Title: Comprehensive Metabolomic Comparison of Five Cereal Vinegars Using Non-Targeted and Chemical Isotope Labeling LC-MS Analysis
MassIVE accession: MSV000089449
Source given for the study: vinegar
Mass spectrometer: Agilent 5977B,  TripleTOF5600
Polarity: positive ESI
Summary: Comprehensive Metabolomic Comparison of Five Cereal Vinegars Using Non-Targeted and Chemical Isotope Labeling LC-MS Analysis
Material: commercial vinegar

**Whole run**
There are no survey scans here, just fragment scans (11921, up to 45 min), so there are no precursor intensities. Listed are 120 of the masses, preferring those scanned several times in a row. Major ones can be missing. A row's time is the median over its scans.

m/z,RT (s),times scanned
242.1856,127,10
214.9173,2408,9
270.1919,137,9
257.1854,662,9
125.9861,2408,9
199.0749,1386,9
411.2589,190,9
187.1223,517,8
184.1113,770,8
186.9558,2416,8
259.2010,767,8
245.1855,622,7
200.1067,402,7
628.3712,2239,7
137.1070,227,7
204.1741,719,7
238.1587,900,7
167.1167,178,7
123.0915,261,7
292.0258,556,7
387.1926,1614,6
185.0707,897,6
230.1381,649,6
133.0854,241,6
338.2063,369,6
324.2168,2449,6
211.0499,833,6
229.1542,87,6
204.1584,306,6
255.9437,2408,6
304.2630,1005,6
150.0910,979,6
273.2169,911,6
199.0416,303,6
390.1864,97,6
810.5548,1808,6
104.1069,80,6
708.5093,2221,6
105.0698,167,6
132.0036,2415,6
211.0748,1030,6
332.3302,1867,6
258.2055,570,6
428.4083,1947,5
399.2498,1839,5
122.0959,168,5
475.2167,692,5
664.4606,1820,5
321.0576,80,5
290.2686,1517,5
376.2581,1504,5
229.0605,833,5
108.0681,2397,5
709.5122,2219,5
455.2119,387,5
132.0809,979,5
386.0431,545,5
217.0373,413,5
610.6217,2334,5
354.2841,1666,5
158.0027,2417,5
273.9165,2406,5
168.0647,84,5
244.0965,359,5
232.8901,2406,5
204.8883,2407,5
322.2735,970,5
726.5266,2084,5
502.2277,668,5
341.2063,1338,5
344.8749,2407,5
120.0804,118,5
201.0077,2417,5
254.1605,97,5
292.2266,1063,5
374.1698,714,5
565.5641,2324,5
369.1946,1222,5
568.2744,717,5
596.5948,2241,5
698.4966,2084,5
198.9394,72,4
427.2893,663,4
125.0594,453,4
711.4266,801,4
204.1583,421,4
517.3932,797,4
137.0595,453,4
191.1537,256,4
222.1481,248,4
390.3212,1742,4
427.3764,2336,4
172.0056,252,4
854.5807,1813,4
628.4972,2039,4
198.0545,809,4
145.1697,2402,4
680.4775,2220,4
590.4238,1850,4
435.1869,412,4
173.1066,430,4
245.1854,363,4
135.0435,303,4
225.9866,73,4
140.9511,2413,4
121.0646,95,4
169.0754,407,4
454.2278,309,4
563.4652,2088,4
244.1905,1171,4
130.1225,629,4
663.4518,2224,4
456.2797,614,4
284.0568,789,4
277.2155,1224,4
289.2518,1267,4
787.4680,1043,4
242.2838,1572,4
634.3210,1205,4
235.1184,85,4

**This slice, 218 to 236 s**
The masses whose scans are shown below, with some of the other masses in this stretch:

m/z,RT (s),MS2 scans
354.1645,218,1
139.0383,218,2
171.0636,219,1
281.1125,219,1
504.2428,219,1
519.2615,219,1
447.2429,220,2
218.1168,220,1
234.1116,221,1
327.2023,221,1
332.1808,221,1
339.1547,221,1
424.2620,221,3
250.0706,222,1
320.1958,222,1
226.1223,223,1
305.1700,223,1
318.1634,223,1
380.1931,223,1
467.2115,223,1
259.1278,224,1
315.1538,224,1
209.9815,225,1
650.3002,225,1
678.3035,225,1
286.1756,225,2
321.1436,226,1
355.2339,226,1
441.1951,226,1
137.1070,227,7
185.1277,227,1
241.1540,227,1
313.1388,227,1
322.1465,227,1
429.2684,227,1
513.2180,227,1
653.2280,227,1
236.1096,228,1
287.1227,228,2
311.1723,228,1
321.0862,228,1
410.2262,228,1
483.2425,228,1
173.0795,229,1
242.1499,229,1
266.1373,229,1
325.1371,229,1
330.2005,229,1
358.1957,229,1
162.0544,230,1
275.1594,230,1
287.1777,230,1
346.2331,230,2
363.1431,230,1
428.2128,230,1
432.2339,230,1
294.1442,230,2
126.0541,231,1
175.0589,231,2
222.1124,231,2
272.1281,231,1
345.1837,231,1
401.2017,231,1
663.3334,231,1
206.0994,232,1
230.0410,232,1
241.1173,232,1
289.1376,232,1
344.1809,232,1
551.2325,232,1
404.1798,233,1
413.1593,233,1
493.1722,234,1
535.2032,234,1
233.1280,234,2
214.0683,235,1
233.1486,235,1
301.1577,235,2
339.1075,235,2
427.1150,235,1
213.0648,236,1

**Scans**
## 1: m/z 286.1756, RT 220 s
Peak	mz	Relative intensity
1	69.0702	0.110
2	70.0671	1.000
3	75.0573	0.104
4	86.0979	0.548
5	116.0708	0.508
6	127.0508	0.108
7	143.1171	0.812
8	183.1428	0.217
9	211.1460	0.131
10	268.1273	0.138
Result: Best ion formula, uncertain: C13H24N3O4+. A better scan would help confirm this.

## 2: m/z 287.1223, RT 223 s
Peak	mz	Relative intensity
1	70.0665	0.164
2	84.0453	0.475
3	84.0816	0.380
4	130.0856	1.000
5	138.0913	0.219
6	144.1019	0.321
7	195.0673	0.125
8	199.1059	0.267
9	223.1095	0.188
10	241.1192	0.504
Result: Ion C12H19N2O6+, likely [M+H]+ of C12H18N2O6; structure open. Class: Carboxylic acids and derivatives.
Peaks:
  84.0453 C4H6NO+
  84.0816 C5H10N+
  130.0856 C6H12NO2+ (loss of C6H7NO4)
  138.0913 C8H12NO+ (loss of C4H7NO5)
  144.1019 C7H14NO2+ (loss of C5H5NO4)
  223.1095 C11H15N2O3+ (loss of CH2O2 + H2O)
  241.1192 C11H17N2O4+ (loss of CH2O2)

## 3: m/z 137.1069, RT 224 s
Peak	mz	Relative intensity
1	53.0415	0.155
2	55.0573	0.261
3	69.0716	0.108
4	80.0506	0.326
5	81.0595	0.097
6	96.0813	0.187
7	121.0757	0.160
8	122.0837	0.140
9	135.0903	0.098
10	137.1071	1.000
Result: Neutral formula C8H12N2 ([M+H]+); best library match 2,3,5,6-Tetramethylpyrazine, SMILES Cc1nc(C)c(C)nc1C. (Diazines).
Peaks:
  80.0506 C5H6N+ (loss of C3H7N)
  96.0813 C6H10N+ (loss of C2H3N)
  121.0757 C7H9N2+ (loss of CH4)
  122.0837 C7H10N2+•
  137.1071 precursor

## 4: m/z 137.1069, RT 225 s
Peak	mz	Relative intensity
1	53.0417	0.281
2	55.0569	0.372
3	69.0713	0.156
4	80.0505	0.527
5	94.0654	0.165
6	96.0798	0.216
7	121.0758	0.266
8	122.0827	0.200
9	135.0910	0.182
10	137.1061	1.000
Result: The ion is C8H13N2+.
Peaks:
  80.0505 C5H6N+ (loss of C3H7N)
  94.0654 C6H8N+ (loss of C2H5N)
  96.0798 C6H10N+ (loss of C2H3N)
  121.0758 C7H9N2+ (loss of CH4)
  137.1061 precursor

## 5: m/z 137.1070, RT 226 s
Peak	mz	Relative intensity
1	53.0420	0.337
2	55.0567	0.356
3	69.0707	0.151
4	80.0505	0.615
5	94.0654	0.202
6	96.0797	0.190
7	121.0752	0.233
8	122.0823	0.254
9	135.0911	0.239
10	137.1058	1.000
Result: 2,3,5,6-Tetramethylpyrazine, C8H12N2, [M+H]+, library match (level 2). SMILES Cc1nc(C)c(C)nc1C. Belongs to Organoheterocyclic compounds / Diazines.
Peaks:
  69.0707 C5H9+ (loss of C3H4N2)
  80.0505 C5H6N+ (loss of C3H7N)
  94.0654 C6H8N+ (loss of C2H5N)
  96.0797 C6H10N+ (loss of C2H3N)
  121.0752 C7H9N2+ (loss of CH4)
  137.1058 precursor

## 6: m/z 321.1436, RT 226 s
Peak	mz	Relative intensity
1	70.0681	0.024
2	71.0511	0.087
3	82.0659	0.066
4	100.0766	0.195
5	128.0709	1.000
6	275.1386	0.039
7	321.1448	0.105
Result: Ion C16H21N2O5+, likely [M+H]+ of C16H20N2O5; structure open. Class: Carboxylic acids and derivatives.
Structure candidates for C16H20N2O5 [M+H]+, most likely first:
  O=C(CN1CCCC1C(=O)O)NC(Cc1ccccc1)C(=O)O (in silico), p=19%
  something else, p=81%
Peaks:
  82.0659 C5H8N+
  100.0766 C5H10NO+
  128.0709 C6H10NO2+ (loss of C10H11NO3)
  321.1448 precursor

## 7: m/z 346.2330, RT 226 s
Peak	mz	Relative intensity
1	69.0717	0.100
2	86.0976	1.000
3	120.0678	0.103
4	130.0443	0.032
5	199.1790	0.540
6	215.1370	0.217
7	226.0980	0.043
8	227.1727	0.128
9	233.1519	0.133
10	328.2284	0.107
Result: Ion C16H32N3O5+, likely [M+H]+ of C16H31N3O5; structure open. Class: Polypeptides. A better scan would help confirm this.
Peaks:
  86.0976 C5H12N+
  120.0678 C7H8N2+•
  233.1519 C13H19N3O+•

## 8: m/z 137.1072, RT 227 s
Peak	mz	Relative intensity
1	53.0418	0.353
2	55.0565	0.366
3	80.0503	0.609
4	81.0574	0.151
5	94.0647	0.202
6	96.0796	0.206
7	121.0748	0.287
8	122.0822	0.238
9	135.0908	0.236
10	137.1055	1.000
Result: 2,3,5,6-Tetramethylpyrazine, C8H12N2, [M+H]+, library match (level 2). SMILES Cc1nc(C)c(C)nc1C. (Organoheterocyclic compounds / Diazines).
Peaks:
  80.0503 C5H6N+ (loss of C3H7N)
  94.0647 C6H8N+ (loss of C2H5N)

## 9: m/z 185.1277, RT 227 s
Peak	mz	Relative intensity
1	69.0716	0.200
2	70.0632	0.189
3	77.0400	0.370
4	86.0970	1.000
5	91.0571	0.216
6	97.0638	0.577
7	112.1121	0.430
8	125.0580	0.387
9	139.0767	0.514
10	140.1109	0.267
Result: Ion C9H17N2O2+, likely [M+H]+ of C9H16N2O2; structure open.

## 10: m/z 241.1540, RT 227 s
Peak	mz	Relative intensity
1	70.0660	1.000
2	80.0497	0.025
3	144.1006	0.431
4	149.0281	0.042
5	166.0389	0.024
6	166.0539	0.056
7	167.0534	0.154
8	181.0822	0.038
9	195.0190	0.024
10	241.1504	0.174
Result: The ion is C12H21N2O3+. Class: Carboxylic acids and derivatives. A better scan would help confirm this.
Structure candidates for C12H20N2O3 [M+H]+, most likely first:
  O=C(NC1(C(=O)O)CCCCC1)C1CCCN1, p=37%
  something else, p=63%
Peaks:
  70.0660 C4H8N+ (loss of C8H13NO3)

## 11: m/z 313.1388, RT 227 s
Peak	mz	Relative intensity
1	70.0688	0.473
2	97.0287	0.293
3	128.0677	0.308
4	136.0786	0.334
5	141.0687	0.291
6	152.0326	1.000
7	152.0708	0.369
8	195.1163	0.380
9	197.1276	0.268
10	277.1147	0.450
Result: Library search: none. No confident formula.

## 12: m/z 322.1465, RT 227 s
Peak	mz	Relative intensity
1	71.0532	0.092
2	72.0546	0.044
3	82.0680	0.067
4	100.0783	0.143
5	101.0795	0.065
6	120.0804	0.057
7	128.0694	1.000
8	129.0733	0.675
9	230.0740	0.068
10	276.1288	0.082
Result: The ion is C16H21N2O5+. The selected precursor is its M+1 isotope peak.

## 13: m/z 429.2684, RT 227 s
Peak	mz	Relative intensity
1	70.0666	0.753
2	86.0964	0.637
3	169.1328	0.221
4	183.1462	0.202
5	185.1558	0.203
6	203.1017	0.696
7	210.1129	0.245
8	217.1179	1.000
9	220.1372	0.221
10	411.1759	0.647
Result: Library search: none. No confident formula. By mass alone: 86.0964 C5H12N+.

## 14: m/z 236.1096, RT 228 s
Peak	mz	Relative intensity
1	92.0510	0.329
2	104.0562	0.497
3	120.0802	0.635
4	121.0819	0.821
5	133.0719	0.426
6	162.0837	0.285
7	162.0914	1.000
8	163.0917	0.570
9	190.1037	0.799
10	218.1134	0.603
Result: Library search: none. No confident formula. By mass alone: 120.0802 C8H10N+.

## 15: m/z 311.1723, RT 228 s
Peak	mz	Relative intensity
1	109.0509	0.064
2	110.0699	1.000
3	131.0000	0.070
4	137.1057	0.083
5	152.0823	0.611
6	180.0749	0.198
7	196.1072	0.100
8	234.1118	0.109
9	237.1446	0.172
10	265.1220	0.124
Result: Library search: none. No confident formula.

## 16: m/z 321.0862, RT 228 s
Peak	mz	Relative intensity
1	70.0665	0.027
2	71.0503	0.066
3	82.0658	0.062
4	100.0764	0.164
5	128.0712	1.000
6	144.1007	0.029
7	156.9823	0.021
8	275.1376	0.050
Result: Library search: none. Candidate ion formulas, none certain: C18H13N2O4+ 0.50. The first would be C18H12N2O4 as [M+H]+. By mass alone: 128.0712 C6H10NO2+, 100.0764 C5H10NO+, 82.0658 C5H8N+, 71.0503 C4H7O+.

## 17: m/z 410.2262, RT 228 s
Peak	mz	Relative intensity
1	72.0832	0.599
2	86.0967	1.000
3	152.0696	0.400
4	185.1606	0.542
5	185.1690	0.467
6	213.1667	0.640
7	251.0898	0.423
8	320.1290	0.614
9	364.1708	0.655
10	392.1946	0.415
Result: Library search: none. No confident formula. By mass alone: 86.0967 C5H12N+.

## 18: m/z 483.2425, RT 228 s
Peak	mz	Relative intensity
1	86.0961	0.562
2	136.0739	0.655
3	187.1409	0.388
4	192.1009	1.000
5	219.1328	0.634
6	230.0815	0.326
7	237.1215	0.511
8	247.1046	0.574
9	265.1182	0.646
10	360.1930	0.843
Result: Ion C22H35N4O8+, likely [M+H]+ of C22H34N4O8; structure open. Class: Polypeptides.
Peaks:
  86.0961 C5H12N+
  219.1328 C9H19N2O4+
  230.0815 C13H12NO3+
  247.1046 C8H15N4O5+
  265.1182 C13H17N2O4+
  360.1930 C19H26N3O4+ (loss of C3H9NO4)

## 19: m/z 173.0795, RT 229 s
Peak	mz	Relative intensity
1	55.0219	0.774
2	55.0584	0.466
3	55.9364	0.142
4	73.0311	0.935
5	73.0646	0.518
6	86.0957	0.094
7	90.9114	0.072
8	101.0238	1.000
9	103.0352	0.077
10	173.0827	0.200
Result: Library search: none. No confident formula. By mass alone: 101.0238 C4H5O3+.

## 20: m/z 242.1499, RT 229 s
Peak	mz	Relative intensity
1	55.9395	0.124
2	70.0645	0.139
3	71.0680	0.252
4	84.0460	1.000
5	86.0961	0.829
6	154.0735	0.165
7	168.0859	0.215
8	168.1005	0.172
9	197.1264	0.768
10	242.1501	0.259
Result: Best ion formula, uncertain: C11H20N3O3+. A better scan would help confirm this. Some main peaks are unassigned, so the spectrum may be mixed.

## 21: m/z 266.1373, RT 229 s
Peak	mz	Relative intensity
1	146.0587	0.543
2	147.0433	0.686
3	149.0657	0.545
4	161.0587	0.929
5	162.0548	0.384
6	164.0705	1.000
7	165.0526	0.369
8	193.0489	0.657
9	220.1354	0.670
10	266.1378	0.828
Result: The ion is C14H20NO4+.
Peaks:
  147.0433 C9H7O2+ (loss of C5H13NO2)
  161.0587 C10H9O2+ (loss of C4H11NO2)
  162.0548 C9H8NO2+ (loss of C5H12O2)
  164.0705 C9H10NO2+ (loss of C5H10O2)
  193.0489 C10H9O4+ (loss of C4H11N)
  266.1378 precursor

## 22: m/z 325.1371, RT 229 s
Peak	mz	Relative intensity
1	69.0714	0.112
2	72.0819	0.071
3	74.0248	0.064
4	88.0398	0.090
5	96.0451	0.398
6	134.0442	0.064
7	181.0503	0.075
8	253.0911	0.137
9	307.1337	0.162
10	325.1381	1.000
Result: Best ion formula, uncertain: C15H21N2O6+. The call may need more than this one scan.
Peaks:
  72.0819 C4H10N+
  74.0248 C2H4NO2+
  88.0398 C3H6NO2+
  96.0451 C5H6NO+
  134.0442 C4H8NO4+ (loss of C11H13NO2)
  181.0503 C9H9O4+ (loss of C6H12N2O2)
  325.1381 precursor

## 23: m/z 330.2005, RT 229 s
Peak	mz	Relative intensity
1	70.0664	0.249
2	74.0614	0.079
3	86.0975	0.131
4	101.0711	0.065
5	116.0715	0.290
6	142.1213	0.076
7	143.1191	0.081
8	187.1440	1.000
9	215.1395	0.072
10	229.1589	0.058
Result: Ion C15H28N3O5+, likely [M+H]+ of C15H27N3O5; structure open. Class: Carboxylic acids and derivatives.
Structure candidates for C15H27N3O5 [M+H]+, most likely first:
  Thr-Ile-Pro, CCC(C)C(NC(=O)C(N)C(C)O)C(=O)N1CCCC1C(=O)O, p=17%
  Thr-Leu-Pro, CC(C)CC(NC(=O)C(N)C(C)O)C(=O)N1CCCC1C(=O)O, p=9%
  something else, p=74%
Peaks:
  86.0975 C5H12N+
  101.0711 C4H9N2O+
  116.0715 C5H10NO2+
  143.1191 C7H15N2O+ (loss of C8H13NO4)
  187.1440 C9H19N2O2+ (loss of C6H9NO3)
  215.1395 C10H19N2O3+ (loss of C5H9NO2)

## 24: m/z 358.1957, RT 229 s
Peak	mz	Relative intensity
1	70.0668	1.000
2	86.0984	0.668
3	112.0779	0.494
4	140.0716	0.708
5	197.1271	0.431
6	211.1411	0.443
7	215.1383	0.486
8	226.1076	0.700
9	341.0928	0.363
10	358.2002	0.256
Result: The ion is C16H28N3O6+.

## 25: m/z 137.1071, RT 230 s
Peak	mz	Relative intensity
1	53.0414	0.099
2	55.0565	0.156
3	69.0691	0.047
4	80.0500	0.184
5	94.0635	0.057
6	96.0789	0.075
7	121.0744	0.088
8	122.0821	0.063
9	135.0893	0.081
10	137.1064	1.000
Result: Neutral formula C8H12N2 ([M+H]+); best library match 2,3,5,6-Tetramethylpyrazine, SMILES Cc1nc(C)c(C)nc1C. Class: Organoheterocyclic compounds / Diazines.
Peaks:
  69.0691 C5H9+ (loss of C3H4N2)
  80.0500 C5H6N+ (loss of C3H7N)
  137.1064 precursor

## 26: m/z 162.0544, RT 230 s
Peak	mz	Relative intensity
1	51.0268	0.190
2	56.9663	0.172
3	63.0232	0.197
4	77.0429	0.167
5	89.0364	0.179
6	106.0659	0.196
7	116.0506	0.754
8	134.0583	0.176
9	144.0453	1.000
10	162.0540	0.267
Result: Ion C9H8NO2+, likely [M+H]+ of C9H7NO2; structure open.
Structure candidates for C9H7NO2 [M+H]+, most likely first:
  Jineol, Oc1cnc2c(O)cccc2c1, p=17%
  Quinoline-4,8-diol, Oc1ccnc2c(O)cccc12, p=11%
  2,8-Quinolinediol, O=c1ccc2cccc(O)c2[nH]1, p=7%
  something else, p=65%
Peaks:
  63.0232 C5H3+ (loss of C4H5NO2)
  106.0659 C7H8N+ (loss of C2O2)
  116.0506 C8H6N+ (loss of CH2O2)
  144.0453 C9H6NO+ (loss of H2O)
  162.0540 precursor

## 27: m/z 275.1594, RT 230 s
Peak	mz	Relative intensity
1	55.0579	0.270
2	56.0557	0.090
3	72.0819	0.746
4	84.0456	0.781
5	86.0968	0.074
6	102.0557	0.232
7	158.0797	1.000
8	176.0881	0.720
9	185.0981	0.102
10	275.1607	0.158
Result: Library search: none. No confident formula. Mass differences fit C8H13NO5 to 72.0819. By mass alone: 102.0557 C4H8NO2+, 86.0968 C5H12N+, 72.0819 C4H10N+.

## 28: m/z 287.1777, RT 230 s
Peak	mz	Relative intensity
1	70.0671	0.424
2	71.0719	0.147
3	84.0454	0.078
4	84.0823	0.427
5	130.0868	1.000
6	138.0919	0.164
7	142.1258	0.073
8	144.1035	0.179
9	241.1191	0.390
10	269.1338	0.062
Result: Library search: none. No confident formula. By mass alone: 138.0919 C8H12NO+, 130.0868 C6H12NO2+, 84.0454 C4H6NO+.

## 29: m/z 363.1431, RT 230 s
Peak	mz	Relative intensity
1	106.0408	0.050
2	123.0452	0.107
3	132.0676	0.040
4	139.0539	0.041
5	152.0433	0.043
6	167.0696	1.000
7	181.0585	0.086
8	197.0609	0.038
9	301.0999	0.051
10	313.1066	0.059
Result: Ion C19H23O7+, likely [M+H]+ of C19H22O7; structure open.
Peaks:
  123.0452 C7H7O2+
  139.0539 C11H7+
  167.0696 C9H11O3+ (loss of C10H12O4)
  313.1066 C18H17O5+

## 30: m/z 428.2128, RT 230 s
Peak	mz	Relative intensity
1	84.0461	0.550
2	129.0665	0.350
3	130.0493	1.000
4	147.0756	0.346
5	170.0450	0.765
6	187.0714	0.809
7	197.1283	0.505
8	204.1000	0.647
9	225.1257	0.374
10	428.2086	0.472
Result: Ion C18H30N5O7+, likely [M+H]+ of C18H29N5O7; structure open. Class: Polypeptides.
Peaks:
  129.0665 C5H9N2O2+
  130.0493 C5H8NO3+
  147.0756 C5H11N2O3+
  187.0714 C7H11N2O4+
  197.1283 C10H17N2O2+
  225.1257 C14H15N3+•

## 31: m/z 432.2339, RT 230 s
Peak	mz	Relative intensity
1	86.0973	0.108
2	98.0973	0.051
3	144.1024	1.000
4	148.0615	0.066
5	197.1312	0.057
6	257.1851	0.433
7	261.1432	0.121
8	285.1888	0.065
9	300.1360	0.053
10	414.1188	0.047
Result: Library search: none. No confident formula. By mass alone: 98.0973 C6H12N+, 86.0973 C5H12N+.

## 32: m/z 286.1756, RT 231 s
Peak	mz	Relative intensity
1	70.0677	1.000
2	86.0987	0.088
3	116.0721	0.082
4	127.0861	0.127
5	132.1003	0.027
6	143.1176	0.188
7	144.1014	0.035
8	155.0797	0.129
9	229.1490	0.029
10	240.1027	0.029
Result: Best ion formula, uncertain: C13H24N3O4+. A better scan would help confirm this. Some main peaks are unassigned, so the spectrum may be mixed.

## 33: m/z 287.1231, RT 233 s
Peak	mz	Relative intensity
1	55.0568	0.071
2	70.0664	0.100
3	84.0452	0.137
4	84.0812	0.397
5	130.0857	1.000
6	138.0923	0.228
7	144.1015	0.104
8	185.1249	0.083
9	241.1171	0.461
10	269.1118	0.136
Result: Ion C12H19N2O6+, likely [M+H]+ of C12H18N2O6; structure open.
Peaks:
  84.0452 C4H6NO+
  84.0812 C5H10N+
  130.0857 C6H12NO2+ (loss of C6H7NO4)
  138.0923 C8H12NO+ (loss of C4H7NO5)
  144.1015 C7H14NO2+ (loss of C5H5NO4)
  241.1171 C11H17N2O4+ (loss of CH2O2)
  269.1118 C12H17N2O5+ (loss of H2O)

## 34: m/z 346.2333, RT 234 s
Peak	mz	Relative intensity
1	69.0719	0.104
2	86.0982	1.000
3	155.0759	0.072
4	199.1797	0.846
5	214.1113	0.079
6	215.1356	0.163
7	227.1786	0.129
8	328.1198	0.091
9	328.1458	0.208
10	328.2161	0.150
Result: The ion is C16H32N3O5+. A better scan would help confirm this. Some main peaks are unassigned, so the spectrum may be mixed.

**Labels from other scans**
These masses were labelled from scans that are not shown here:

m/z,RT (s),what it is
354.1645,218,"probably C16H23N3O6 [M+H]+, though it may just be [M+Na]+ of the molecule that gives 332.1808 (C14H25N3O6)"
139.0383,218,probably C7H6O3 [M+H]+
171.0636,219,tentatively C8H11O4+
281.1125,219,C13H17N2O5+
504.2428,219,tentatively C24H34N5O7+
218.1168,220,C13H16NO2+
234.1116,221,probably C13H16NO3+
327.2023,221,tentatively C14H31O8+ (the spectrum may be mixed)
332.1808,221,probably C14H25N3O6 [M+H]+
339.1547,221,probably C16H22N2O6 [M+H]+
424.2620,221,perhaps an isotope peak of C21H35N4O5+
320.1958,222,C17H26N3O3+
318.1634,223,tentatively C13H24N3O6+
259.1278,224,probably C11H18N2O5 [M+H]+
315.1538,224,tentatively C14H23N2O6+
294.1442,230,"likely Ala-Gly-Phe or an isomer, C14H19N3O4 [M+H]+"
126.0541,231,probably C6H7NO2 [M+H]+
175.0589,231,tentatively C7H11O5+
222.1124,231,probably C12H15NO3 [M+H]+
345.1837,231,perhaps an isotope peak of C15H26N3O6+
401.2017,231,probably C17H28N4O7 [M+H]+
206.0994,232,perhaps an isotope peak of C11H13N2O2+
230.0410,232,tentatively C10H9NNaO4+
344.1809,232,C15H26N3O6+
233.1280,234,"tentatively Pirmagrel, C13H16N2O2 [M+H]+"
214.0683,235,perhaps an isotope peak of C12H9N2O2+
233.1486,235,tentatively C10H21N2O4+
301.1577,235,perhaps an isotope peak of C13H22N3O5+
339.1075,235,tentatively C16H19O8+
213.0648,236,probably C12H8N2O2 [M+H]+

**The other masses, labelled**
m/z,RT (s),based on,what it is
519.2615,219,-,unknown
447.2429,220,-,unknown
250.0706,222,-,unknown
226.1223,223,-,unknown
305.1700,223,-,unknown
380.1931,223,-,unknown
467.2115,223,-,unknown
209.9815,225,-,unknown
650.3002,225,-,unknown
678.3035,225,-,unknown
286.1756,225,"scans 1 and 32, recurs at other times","tentatively C13H24N3O4+ (perhaps background, or a peak's tail)"
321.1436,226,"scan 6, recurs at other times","probably C16H20N2O5 [M+H]+ (perhaps background, or a peak's tail)"
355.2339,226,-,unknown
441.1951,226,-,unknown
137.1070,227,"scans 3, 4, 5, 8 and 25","putatively 2,3,5,6-Tetramethylpyrazine, C8H12N2 [M+H]+"
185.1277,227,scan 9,probably C9H16N2O2 [M+H]+
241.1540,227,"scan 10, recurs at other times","probably C12H21N2O3+ (perhaps background, or a peak's tail)"
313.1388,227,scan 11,unknown
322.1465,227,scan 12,perhaps an isotope peak of C16H21N2O5+
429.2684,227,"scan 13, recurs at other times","unknown (perhaps background, or a peak's tail)"
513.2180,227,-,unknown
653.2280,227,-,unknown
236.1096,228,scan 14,unknown
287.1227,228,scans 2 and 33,probably C12H18N2O6 [M+H]+
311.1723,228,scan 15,unknown
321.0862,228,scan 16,unknown
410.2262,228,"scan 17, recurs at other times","unknown (perhaps background, or a peak's tail)"
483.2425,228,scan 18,probably C22H34N4O8 [M+H]+
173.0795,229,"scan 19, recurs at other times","unknown (perhaps background, or a peak's tail)"
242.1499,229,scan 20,tentatively C11H20N3O3+ (the spectrum may be mixed)
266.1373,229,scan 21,C14H20NO4+
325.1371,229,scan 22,tentatively C15H21N2O6+
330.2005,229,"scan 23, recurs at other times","probably C15H27N3O5 [M+H]+ (perhaps background, or a peak's tail)"
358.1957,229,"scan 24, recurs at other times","probably C16H28N3O6+ (perhaps background, or a peak's tail)"
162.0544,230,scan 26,probably C9H7NO2 [M+H]+
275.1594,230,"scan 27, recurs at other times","unknown (perhaps background, or a peak's tail)"
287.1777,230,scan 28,unknown
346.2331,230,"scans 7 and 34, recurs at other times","probably C16H31N3O5 [M+H]+ (perhaps background, or a peak's tail)"
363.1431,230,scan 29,probably C19H22O7 [M+H]+
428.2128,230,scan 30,probably C18H29N5O7 [M+H]+
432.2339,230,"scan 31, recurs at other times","unknown (perhaps background, or a peak's tail)"
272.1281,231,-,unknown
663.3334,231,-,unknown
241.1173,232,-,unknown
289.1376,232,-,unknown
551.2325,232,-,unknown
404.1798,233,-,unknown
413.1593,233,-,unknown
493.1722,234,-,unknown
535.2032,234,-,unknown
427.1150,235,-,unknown